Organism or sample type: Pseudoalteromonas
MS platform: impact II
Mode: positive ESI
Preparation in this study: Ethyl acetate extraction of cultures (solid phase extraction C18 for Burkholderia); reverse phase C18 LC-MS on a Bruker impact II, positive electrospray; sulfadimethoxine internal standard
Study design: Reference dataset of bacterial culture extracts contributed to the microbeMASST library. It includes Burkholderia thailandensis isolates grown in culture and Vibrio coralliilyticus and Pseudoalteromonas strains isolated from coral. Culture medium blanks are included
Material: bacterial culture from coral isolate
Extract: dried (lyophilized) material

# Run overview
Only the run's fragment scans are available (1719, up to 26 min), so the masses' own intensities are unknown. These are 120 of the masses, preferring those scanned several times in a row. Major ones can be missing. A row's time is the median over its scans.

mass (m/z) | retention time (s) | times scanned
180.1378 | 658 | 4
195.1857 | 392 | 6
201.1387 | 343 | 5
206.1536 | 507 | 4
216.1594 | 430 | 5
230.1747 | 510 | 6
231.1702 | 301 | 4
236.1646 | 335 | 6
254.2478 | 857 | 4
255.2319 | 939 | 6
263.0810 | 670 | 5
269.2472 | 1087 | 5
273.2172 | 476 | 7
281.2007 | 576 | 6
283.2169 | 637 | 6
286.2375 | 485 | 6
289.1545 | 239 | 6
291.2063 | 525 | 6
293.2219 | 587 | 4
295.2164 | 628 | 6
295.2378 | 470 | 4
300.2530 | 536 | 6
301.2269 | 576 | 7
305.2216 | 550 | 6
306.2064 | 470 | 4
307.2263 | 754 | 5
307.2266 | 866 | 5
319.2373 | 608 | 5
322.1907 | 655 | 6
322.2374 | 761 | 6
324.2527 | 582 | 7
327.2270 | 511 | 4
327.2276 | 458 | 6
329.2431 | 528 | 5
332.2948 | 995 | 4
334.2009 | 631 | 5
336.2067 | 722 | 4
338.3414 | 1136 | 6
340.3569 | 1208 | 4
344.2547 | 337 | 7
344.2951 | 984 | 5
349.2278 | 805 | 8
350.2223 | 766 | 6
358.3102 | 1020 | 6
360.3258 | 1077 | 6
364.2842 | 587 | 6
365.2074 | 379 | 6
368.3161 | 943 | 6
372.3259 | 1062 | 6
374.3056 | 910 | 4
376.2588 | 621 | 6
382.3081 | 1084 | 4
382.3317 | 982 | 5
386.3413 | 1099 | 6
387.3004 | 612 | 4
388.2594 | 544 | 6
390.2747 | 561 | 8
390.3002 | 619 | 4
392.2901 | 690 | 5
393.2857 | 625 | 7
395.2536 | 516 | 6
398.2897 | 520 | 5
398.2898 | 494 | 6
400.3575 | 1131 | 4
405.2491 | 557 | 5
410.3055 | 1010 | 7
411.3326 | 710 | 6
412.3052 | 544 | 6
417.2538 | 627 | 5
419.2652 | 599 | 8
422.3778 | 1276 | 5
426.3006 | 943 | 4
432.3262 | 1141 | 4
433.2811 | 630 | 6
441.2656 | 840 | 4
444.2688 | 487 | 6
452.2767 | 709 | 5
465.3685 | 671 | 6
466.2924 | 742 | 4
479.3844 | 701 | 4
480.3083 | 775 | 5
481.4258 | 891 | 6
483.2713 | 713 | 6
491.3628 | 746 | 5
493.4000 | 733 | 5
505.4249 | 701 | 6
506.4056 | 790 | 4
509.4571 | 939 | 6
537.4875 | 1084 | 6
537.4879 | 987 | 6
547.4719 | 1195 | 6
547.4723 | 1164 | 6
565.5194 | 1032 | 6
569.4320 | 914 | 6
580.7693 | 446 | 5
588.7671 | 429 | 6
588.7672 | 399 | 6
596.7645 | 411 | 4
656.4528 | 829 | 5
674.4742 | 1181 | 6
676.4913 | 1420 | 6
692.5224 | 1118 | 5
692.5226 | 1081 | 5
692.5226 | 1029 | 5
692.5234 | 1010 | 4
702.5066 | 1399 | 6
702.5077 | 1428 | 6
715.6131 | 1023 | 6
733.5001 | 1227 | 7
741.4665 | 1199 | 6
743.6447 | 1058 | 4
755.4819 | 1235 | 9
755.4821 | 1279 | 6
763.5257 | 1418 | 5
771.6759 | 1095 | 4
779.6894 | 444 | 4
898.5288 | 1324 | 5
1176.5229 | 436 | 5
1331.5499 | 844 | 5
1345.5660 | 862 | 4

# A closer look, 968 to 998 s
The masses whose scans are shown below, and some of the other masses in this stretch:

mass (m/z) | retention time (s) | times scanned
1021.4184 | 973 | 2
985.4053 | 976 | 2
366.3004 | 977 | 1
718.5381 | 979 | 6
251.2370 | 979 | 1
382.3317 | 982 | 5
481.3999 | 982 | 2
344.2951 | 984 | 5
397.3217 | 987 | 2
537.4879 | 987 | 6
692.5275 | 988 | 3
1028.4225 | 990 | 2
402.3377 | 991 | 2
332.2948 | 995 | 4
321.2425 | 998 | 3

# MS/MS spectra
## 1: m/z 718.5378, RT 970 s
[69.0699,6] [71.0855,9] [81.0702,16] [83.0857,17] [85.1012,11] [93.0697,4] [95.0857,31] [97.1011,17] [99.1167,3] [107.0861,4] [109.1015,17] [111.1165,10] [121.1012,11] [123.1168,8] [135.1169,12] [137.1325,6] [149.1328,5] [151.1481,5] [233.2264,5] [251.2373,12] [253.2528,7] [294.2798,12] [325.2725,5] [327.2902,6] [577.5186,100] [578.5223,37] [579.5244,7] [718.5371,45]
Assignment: Level 3: PE 34:1 | C39H76NO8P | [M+H]+.
Assigned peaks:
- 69.0699 C5H9+
- 71.0855 C5H11+
- 81.0702 C6H9+
- 83.0857 C6H11+
- 85.1012 C6H13+
- 93.0697 C7H9+
- 95.0857 C7H11+
- 97.1011 C7H13+
- 109.1015 C8H13+
- 111.1165 C8H15+
- 121.1012 C9H13+
- 123.1168 C9H15+
- 135.1169 C10H15+
- 137.1325 C10H17+
- 149.1328 C11H17+
- 151.1481 C11H19+
- 233.2264 C17H29+
- 251.2373 C17H31O+
- 253.2528 C17H33O+
- 294.2798 C19H36NO+
- 325.2725 C20H37O3+
- 327.2902 C20H39O3+
- 577.5186 C37H69O4+ loss of C2H8NO4P
- 718.5371 C39H77NO8P+ (precursor)

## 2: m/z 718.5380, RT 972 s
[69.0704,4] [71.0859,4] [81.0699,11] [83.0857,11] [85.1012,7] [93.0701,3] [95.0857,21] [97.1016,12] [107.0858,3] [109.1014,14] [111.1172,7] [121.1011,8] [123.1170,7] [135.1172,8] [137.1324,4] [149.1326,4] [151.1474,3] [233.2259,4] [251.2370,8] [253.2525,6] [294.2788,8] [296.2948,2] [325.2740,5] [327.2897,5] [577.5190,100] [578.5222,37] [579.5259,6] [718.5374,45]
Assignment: [M+H]+ of PE 34:1, C39H76NO8P (rule-based lipid annotation).
Assigned peaks:
- 69.0704 C5H9+
- 71.0859 C5H11+
- 81.0699 C6H9+
- 83.0857 C6H11+
- 85.1012 C6H13+
- 95.0857 C7H11+
- 97.1016 C7H13+
- 109.1014 C8H13+
- 111.1172 C8H15+
- 121.1011 C9H13+
- 123.1170 C9H15+
- 135.1172 C10H15+
- 137.1324 C10H17+
- 251.2370 C17H31O+
- 253.2525 C17H33O+
- 294.2788 C19H36NO+
- 325.2740 C20H37O3+
- 327.2897 C20H39O3+
- 577.5190 C37H69O4+ loss of C2H8NO4P
- 718.5374 C39H77NO8P+ (precursor)

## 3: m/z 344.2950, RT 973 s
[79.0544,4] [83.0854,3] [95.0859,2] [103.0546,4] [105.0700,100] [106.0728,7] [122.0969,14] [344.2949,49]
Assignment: The ion is C23H38NO+.
Assigned peaks:
- 103.0546 C8H7+
- 105.0700 C8H9+
- 122.0969 C8H12N+
- 344.2949 C23H38NO+ (precursor)

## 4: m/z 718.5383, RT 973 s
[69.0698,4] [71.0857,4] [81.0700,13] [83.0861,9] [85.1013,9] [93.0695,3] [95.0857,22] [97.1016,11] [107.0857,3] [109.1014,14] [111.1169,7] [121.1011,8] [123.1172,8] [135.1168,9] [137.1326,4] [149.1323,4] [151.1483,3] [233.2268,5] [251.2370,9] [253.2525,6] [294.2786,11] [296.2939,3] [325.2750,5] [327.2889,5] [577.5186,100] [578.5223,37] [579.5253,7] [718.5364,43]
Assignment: Lipid: PE 34:1 (C39H76NO8P, [M+H]+).
Assigned peaks:
- 81.0700 C6H9+
- 83.0861 C6H11+
- 85.1013 C6H13+
- 95.0857 C7H11+
- 97.1016 C7H13+
- 109.1014 C8H13+
- 111.1169 C8H15+
- 121.1011 C9H13+
- 123.1172 C9H15+
- 135.1168 C10H15+
- 137.1326 C10H17+
- 149.1323 C11H17+
- 233.2268 C17H29+
- 251.2370 C17H31O+
- 253.2525 C17H33O+
- 294.2786 C19H36NO+
- 325.2750 C20H37O3+
- 327.2889 C20H39O3+
- 577.5186 C37H69O4+ loss of C2H8NO4P
- 718.5364 C39H77NO8P+ (precursor)

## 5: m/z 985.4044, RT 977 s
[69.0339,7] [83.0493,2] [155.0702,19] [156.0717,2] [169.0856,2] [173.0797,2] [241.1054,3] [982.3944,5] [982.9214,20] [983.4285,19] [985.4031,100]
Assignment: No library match. No confident formula. Small ions: 83.0493 C5H7O+, 69.0339 C4H5O+.

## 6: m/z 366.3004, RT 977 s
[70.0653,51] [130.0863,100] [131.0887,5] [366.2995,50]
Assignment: C22H40NO3+; most likely C22H39NO3 as [M+H]+. No structure assigned.
Assigned peaks:
- 70.0653 C4H8N+
- 130.0863 C6H12NO2+
- 366.2995 C22H40NO3+ (precursor)
Possible structures for C22H39NO3 [M+H]+ (probability):
- CCCCCCC=CCCCCCCCC(=O)N1CCCC1C(=O)OC (in silico), p=0.15
- none of these, p=0.85

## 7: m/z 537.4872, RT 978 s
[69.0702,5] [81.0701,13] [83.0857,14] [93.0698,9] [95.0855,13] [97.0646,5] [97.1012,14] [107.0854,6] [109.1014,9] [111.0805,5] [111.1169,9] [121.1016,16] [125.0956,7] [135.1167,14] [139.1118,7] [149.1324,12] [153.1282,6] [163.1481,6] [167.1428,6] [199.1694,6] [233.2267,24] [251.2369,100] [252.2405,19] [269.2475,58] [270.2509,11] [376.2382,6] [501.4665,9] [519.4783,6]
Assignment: The ion is C34H65O4+. Class: Fatty Acyls.
Assigned peaks:
- 69.0702 C5H9+
- 81.0701 C6H9+
- 83.0857 C6H11+
- 93.0698 C7H9+
- 95.0855 C7H11+
- 97.0646 C6H9O+
- 97.1012 C7H13+
- 107.0854 C8H11+
- 109.1014 C8H13+
- 111.0805 C7H11O+
- 111.1169 C8H15+
- 121.1016 C9H13+
- 125.0956 C8H13O+
- 135.1167 C10H15+
- 139.1118 C9H15O+
- 149.1324 C11H17+
- 153.1282 C10H17O+
- 163.1481 C12H19+
- 167.1428 C11H19O+
- 199.1694 C12H23O2+
- 233.2267 C17H29+
- 251.2369 C17H31O+
- 269.2475 C17H33O2+
- 501.4665 C34H61O2+ loss of 2 H2O
- 519.4783 C34H63O3+ loss of H2O

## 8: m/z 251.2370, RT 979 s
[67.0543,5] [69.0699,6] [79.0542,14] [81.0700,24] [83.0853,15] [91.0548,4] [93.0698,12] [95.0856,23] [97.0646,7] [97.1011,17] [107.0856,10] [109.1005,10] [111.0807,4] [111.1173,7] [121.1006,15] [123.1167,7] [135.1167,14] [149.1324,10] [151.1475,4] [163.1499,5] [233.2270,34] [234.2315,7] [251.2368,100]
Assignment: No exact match. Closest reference: FA 16:1 ([M+H-H2O]+ 237.2213), shifted by +14.0157 (+CH2). That gives C17H31O+. Reads as one more CH2 (methylated form or homolog). The scaffold is a hypothesis.
Assigned peaks:
- 67.0543 C5H7+ loss of C12H24O
- 69.0699 C5H9+ loss of C12H22O
- 79.0542 C6H7+ loss of C11H24O
- 81.0700 C6H9+ loss of C11H22O
- 83.0853 C6H11+ loss of C11H20O
- 93.0698 C7H9+ loss of C10H22O
- 95.0856 C7H11+ loss of C10H20O
- 97.0646 C6H9O+ loss of C11H22
- 97.1011 C7H13+ loss of C10H18O
- 107.0856 C8H11+ loss of C9H20O
- 109.1005 C8H13+ loss of C9H18O
- 111.0807 C7H11O+ loss of C10H20
- 111.1173 C8H15+ loss of C9H16O
- 121.1006 C9H13+ loss of C8H18O
- 123.1167 C9H15+ loss of C8H16O
- 135.1167 C10H15+ loss of C7H16O
- 149.1324 C11H17+ loss of C6H14O
- 151.1475 C11H19+ loss of C6H12O
- 233.2270 C17H29+ loss of H2O
- 251.2368 C17H31O+ (precursor)

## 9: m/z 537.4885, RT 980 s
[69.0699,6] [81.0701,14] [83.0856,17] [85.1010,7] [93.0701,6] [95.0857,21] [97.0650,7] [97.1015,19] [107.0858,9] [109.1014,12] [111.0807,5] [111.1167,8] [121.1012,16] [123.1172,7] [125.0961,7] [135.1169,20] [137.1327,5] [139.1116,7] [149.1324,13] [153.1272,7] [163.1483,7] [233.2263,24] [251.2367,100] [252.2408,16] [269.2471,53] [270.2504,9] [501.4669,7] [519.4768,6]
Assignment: The ion is C34H65O4+. Class: Fatty Acyls.
Assigned peaks:
- 69.0699 C5H9+
- 81.0701 C6H9+
- 83.0856 C6H11+
- 85.1010 C6H13+
- 93.0701 C7H9+
- 95.0857 C7H11+
- 97.0650 C6H9O+
- 97.1015 C7H13+
- 107.0858 C8H11+
- 109.1014 C8H13+
- 111.0807 C7H11O+
- 111.1167 C8H15+
- 121.1012 C9H13+
- 123.1172 C9H15+
- 125.0961 C8H13O+
- 135.1169 C10H15+
- 137.1327 C10H17+
- 139.1116 C9H15O+
- 149.1324 C11H17+
- 153.1272 C10H17O+
- 163.1483 C12H19+
- 233.2263 C17H29+
- 251.2367 C17H31O+
- 269.2471 C17H33O2+
- 501.4669 C34H61O2+ loss of 2 H2O
- 519.4768 C34H63O3+ loss of H2O

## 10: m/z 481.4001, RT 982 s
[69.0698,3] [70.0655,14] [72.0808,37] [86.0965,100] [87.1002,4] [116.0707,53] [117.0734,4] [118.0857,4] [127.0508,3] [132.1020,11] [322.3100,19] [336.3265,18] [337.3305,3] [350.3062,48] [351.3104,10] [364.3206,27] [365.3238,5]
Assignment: C28H53N2O4+; most likely C28H52N2O4 as [M+H]+. No structure assigned. Class: Carboxylic acids and derivatives.
Assigned peaks:
- 70.0655 C4H8N+
- 72.0808 C4H10N+
- 86.0965 C5H12N+
- 116.0707 C5H10NO2+
- 132.1020 C6H14NO2+
- 322.3100 C21H40NO+ loss of C7H13NO3
- 336.3265 C22H42NO+ loss of C6H11NO3
- 350.3062 C22H40NO2+ loss of C6H13NO2
- 364.3206 C23H42NO2+ loss of C5H11NO2

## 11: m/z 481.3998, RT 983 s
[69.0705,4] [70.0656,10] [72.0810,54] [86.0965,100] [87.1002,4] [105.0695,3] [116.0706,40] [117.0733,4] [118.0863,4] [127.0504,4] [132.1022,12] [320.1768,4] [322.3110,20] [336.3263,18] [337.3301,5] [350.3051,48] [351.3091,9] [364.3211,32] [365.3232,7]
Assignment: C28H53N2O4+; most likely C28H52N2O4 as [M+H]+. No structure assigned. Class: Carboxylic acids and derivatives.
Assigned peaks:
- 70.0656 C4H8N+
- 72.0810 C4H10N+
- 86.0965 C5H12N+
- 116.0706 C5H10NO2+
- 118.0863 C5H12NO2+
- 132.1022 C6H14NO2+
- 322.3110 C21H40NO+ loss of C7H13NO3
- 336.3263 C22H42NO+ loss of C6H11NO3
- 350.3051 C22H40NO2+ loss of C6H13NO2
- 364.3211 C23H42NO2+ loss of C5H11NO2

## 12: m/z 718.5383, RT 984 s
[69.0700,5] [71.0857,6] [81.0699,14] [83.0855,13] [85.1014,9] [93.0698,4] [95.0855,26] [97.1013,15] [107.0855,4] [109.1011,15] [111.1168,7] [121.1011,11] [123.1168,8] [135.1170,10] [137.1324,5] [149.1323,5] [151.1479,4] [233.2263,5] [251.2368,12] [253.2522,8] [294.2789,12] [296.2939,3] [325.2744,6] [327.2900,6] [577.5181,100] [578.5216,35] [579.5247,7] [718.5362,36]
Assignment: Level 3: PE 34:1 | C39H76NO8P | [M+H]+.
Assigned peaks:
- 69.0700 C5H9+
- 71.0857 C5H11+
- 81.0699 C6H9+
- 83.0855 C6H11+
- 85.1014 C6H13+
- 95.0855 C7H11+
- 97.1013 C7H13+
- 109.1011 C8H13+
- 111.1168 C8H15+
- 121.1011 C9H13+
- 123.1168 C9H15+
- 135.1170 C10H15+
- 137.1324 C10H17+
- 149.1323 C11H17+
- 233.2263 C17H29+
- 251.2368 C17H31O+
- 253.2522 C17H33O+
- 294.2789 C19H36NO+
- 325.2744 C20H37O3+
- 327.2900 C20H39O3+
- 577.5181 C37H69O4+ loss of C2H8NO4P
- 718.5362 C39H77NO8P+ (precursor)

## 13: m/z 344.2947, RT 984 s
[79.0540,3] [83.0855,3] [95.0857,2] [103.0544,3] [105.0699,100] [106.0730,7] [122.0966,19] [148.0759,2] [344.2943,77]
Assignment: The ion is C23H38NO+.
Assigned peaks:
- 105.0699 C8H9+
- 122.0966 C8H12N+
- 344.2943 C23H38NO+ (precursor)

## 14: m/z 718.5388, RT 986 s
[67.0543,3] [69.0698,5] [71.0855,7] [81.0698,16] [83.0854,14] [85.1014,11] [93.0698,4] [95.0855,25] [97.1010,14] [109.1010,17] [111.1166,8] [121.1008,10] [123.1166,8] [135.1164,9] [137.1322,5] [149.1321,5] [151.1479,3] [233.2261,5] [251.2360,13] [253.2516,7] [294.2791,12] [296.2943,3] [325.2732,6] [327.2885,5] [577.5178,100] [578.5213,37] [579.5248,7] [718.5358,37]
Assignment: Lipid: PE 34:1 (C39H76NO8P, [M+H]+).
Assigned peaks:
- 69.0698 C5H9+
- 71.0855 C5H11+
- 81.0698 C6H9+
- 83.0854 C6H11+
- 85.1014 C6H13+
- 95.0855 C7H11+
- 97.1010 C7H13+
- 109.1010 C8H13+
- 111.1166 C8H15+
- 121.1008 C9H13+
- 123.1166 C9H15+
- 135.1164 C10H15+
- 137.1322 C10H17+
- 149.1321 C11H17+
- 233.2261 C17H29+
- 251.2360 C17H31O+
- 253.2516 C17H33O+
- 294.2791 C19H36NO+
- 325.2732 C20H37O3+
- 327.2885 C20H39O3+
- 577.5178 C37H69O4+ loss of C2H8NO4P
- 718.5358 C39H77NO8P+ (precursor)

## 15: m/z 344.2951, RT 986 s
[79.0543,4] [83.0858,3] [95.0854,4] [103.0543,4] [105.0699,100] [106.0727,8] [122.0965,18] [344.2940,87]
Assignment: The ion is C23H38NO+.
Assigned peaks:
- 79.0543 C6H7+
- 105.0699 C8H9+
- 122.0965 C8H12N+
- 344.2940 C23H38NO+ (precursor)

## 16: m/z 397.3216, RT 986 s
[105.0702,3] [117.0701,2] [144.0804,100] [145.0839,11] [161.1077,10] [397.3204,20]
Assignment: C26H41N2O+; most likely C26H40N2O as [M+H]+. No structure assigned. Class: Indoles and derivatives.
Assigned peaks:
- 144.0804 C10H10N+
- 161.1077 C10H13N2+
- 397.3204 C26H41N2O+ (precursor)

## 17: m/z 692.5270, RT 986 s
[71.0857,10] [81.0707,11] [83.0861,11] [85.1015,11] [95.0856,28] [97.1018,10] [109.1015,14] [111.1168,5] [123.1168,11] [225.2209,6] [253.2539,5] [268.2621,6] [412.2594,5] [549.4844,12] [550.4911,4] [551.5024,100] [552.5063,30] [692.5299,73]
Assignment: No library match. No confident formula. Small ions: 123.1168 C9H15+, 109.1015 C8H13+, 97.1018 C7H13+, 95.0856 C7H11+, 85.1015 C6H13+, 83.0861 C6H11+, 81.0707 C6H9+, 71.0857 C5H11+.

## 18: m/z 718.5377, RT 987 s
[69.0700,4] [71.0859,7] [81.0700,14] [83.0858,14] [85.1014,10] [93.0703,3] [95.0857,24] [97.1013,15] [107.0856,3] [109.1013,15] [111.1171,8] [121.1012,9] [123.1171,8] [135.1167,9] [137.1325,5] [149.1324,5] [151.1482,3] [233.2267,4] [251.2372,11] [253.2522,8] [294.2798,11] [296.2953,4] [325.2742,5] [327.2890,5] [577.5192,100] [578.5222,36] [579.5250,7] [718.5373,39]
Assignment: Lipid: PE 34:1 (C39H76NO8P, [M+H]+).
Assigned peaks:
- 69.0700 C5H9+
- 71.0859 C5H11+
- 81.0700 C6H9+
- 83.0858 C6H11+
- 85.1014 C6H13+
- 95.0857 C7H11+
- 97.1013 C7H13+
- 109.1013 C8H13+
- 111.1171 C8H15+
- 121.1012 C9H13+
- 123.1171 C9H15+
- 135.1167 C10H15+
- 137.1325 C10H17+
- 149.1324 C11H17+
- 233.2267 C17H29+
- 251.2372 C17H31O+
- 253.2522 C17H33O+
- 294.2798 C19H36NO+
- 325.2742 C20H37O3+
- 327.2890 C20H39O3+
- 577.5192 C37H69O4+ loss of C2H8NO4P
- 718.5373 C39H77NO8P+ (precursor)

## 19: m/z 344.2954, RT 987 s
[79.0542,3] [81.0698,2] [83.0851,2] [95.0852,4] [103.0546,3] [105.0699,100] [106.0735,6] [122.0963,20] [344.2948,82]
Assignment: The ion is C23H38NO+.
Assigned peaks:
- 105.0699 C8H9+
- 122.0963 C8H12N+
- 344.2948 C23H38NO+ (precursor)

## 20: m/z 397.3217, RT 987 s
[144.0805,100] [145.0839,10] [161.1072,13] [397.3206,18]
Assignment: C26H41N2O+; most likely C26H40N2O as [M+H]+. No structure assigned. Class: Indoles and derivatives.
Assigned peaks:
- 144.0805 C10H10N+
- 161.1072 C10H13N2+
- 397.3206 C26H41N2O+ (precursor)

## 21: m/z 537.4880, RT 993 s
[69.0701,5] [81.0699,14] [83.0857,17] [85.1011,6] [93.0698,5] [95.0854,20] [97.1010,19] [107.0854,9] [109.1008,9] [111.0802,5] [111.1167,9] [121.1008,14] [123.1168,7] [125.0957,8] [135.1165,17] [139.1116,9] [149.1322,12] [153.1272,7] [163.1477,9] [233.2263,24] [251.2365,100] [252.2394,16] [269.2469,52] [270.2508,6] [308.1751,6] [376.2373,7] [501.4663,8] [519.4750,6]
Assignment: The ion is C34H65O4+. Class: Fatty Acyls.
Assigned peaks:
- 69.0701 C5H9+
- 81.0699 C6H9+
- 83.0857 C6H11+
- 85.1011 C6H13+
- 93.0698 C7H9+
- 95.0854 C7H11+
- 97.1010 C7H13+
- 107.0854 C8H11+
- 109.1008 C8H13+
- 111.0802 C7H11O+
- 111.1167 C8H15+
- 121.1008 C9H13+
- 123.1168 C9H15+
- 125.0957 C8H13O+
- 135.1165 C10H15+
- 139.1116 C9H15O+
- 149.1322 C11H17+
- 153.1272 C10H17O+
- 163.1477 C12H19+
- 233.2263 C17H29+
- 251.2365 C17H31O+
- 269.2469 C17H33O2+
- 501.4663 C34H61O2+ loss of 2 H2O
- 519.4750 C34H63O3+ loss of H2O

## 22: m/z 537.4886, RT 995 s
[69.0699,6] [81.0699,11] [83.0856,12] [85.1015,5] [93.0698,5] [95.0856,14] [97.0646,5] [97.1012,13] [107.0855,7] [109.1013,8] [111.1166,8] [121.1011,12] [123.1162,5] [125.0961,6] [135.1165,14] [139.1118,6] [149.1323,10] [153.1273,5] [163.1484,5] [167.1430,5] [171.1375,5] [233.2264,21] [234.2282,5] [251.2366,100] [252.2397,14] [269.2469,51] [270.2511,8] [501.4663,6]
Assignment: The ion is C34H65O4+. Class: Fatty Acyls.
Assigned peaks:
- 69.0699 C5H9+
- 81.0699 C6H9+
- 83.0856 C6H11+
- 85.1015 C6H13+
- 93.0698 C7H9+
- 95.0856 C7H11+
- 97.0646 C6H9O+
- 97.1012 C7H13+
- 107.0855 C8H11+
- 109.1013 C8H13+
- 111.1166 C8H15+
- 121.1011 C9H13+
- 123.1162 C9H15+
- 125.0961 C8H13O+
- 135.1165 C10H15+
- 139.1118 C9H15O+
- 149.1323 C11H17+
- 153.1273 C10H17O+
- 163.1484 C12H19+
- 167.1430 C11H19O+
- 171.1375 C10H19O2+
- 233.2264 C17H29+
- 251.2366 C17H31O+
- 269.2469 C17H33O2+
- 501.4663 C34H61O2+ loss of 2 H2O

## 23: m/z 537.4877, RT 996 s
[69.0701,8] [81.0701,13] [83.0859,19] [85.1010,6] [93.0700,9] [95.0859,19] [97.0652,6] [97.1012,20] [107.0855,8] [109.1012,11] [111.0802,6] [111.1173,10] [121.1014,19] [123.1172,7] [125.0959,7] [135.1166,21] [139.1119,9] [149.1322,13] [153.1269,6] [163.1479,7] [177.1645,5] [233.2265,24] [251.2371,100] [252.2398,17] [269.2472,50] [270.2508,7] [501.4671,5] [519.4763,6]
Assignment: The ion is C34H65O4+. Class: Fatty Acyls.
Assigned peaks:
- 69.0701 C5H9+
- 81.0701 C6H9+
- 83.0859 C6H11+
- 85.1010 C6H13+
- 93.0700 C7H9+
- 95.0859 C7H11+
- 97.0652 C6H9O+
- 97.1012 C7H13+
- 107.0855 C8H11+
- 109.1012 C8H13+
- 111.0802 C7H11O+
- 111.1173 C8H15+
- 121.1014 C9H13+
- 123.1172 C9H15+
- 125.0959 C8H13O+
- 135.1166 C10H15+
- 139.1119 C9H15O+
- 149.1322 C11H17+
- 153.1269 C10H17O+
- 163.1479 C12H19+
- 177.1645 C13H21+
- 233.2265 C17H29+
- 251.2371 C17H31O+
- 269.2472 C17H33O2+
- 501.4671 C34H61O2+ loss of 2 H2O
- 519.4763 C34H63O3+ loss of H2O

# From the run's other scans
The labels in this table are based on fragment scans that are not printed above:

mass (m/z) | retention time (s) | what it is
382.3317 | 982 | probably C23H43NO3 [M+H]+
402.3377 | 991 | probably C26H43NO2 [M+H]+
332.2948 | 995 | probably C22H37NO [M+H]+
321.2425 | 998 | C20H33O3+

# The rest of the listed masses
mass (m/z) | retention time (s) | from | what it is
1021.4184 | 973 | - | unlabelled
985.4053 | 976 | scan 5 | unlabelled
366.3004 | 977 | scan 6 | probably C22H39NO3 [M+H]+
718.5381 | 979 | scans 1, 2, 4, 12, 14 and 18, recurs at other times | PE 34:1, C39H76NO8P [M+H]+ (perhaps background, or a peak's tail)
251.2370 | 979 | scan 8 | C17H31O+
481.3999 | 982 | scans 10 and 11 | probably C28H52N2O4 [M+H]+
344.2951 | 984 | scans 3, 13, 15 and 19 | C23H38NO+
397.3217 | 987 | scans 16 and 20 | probably C26H40N2O [M+H]+
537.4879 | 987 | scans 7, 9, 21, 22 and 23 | C34H65O4+
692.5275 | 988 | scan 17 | unlabelled
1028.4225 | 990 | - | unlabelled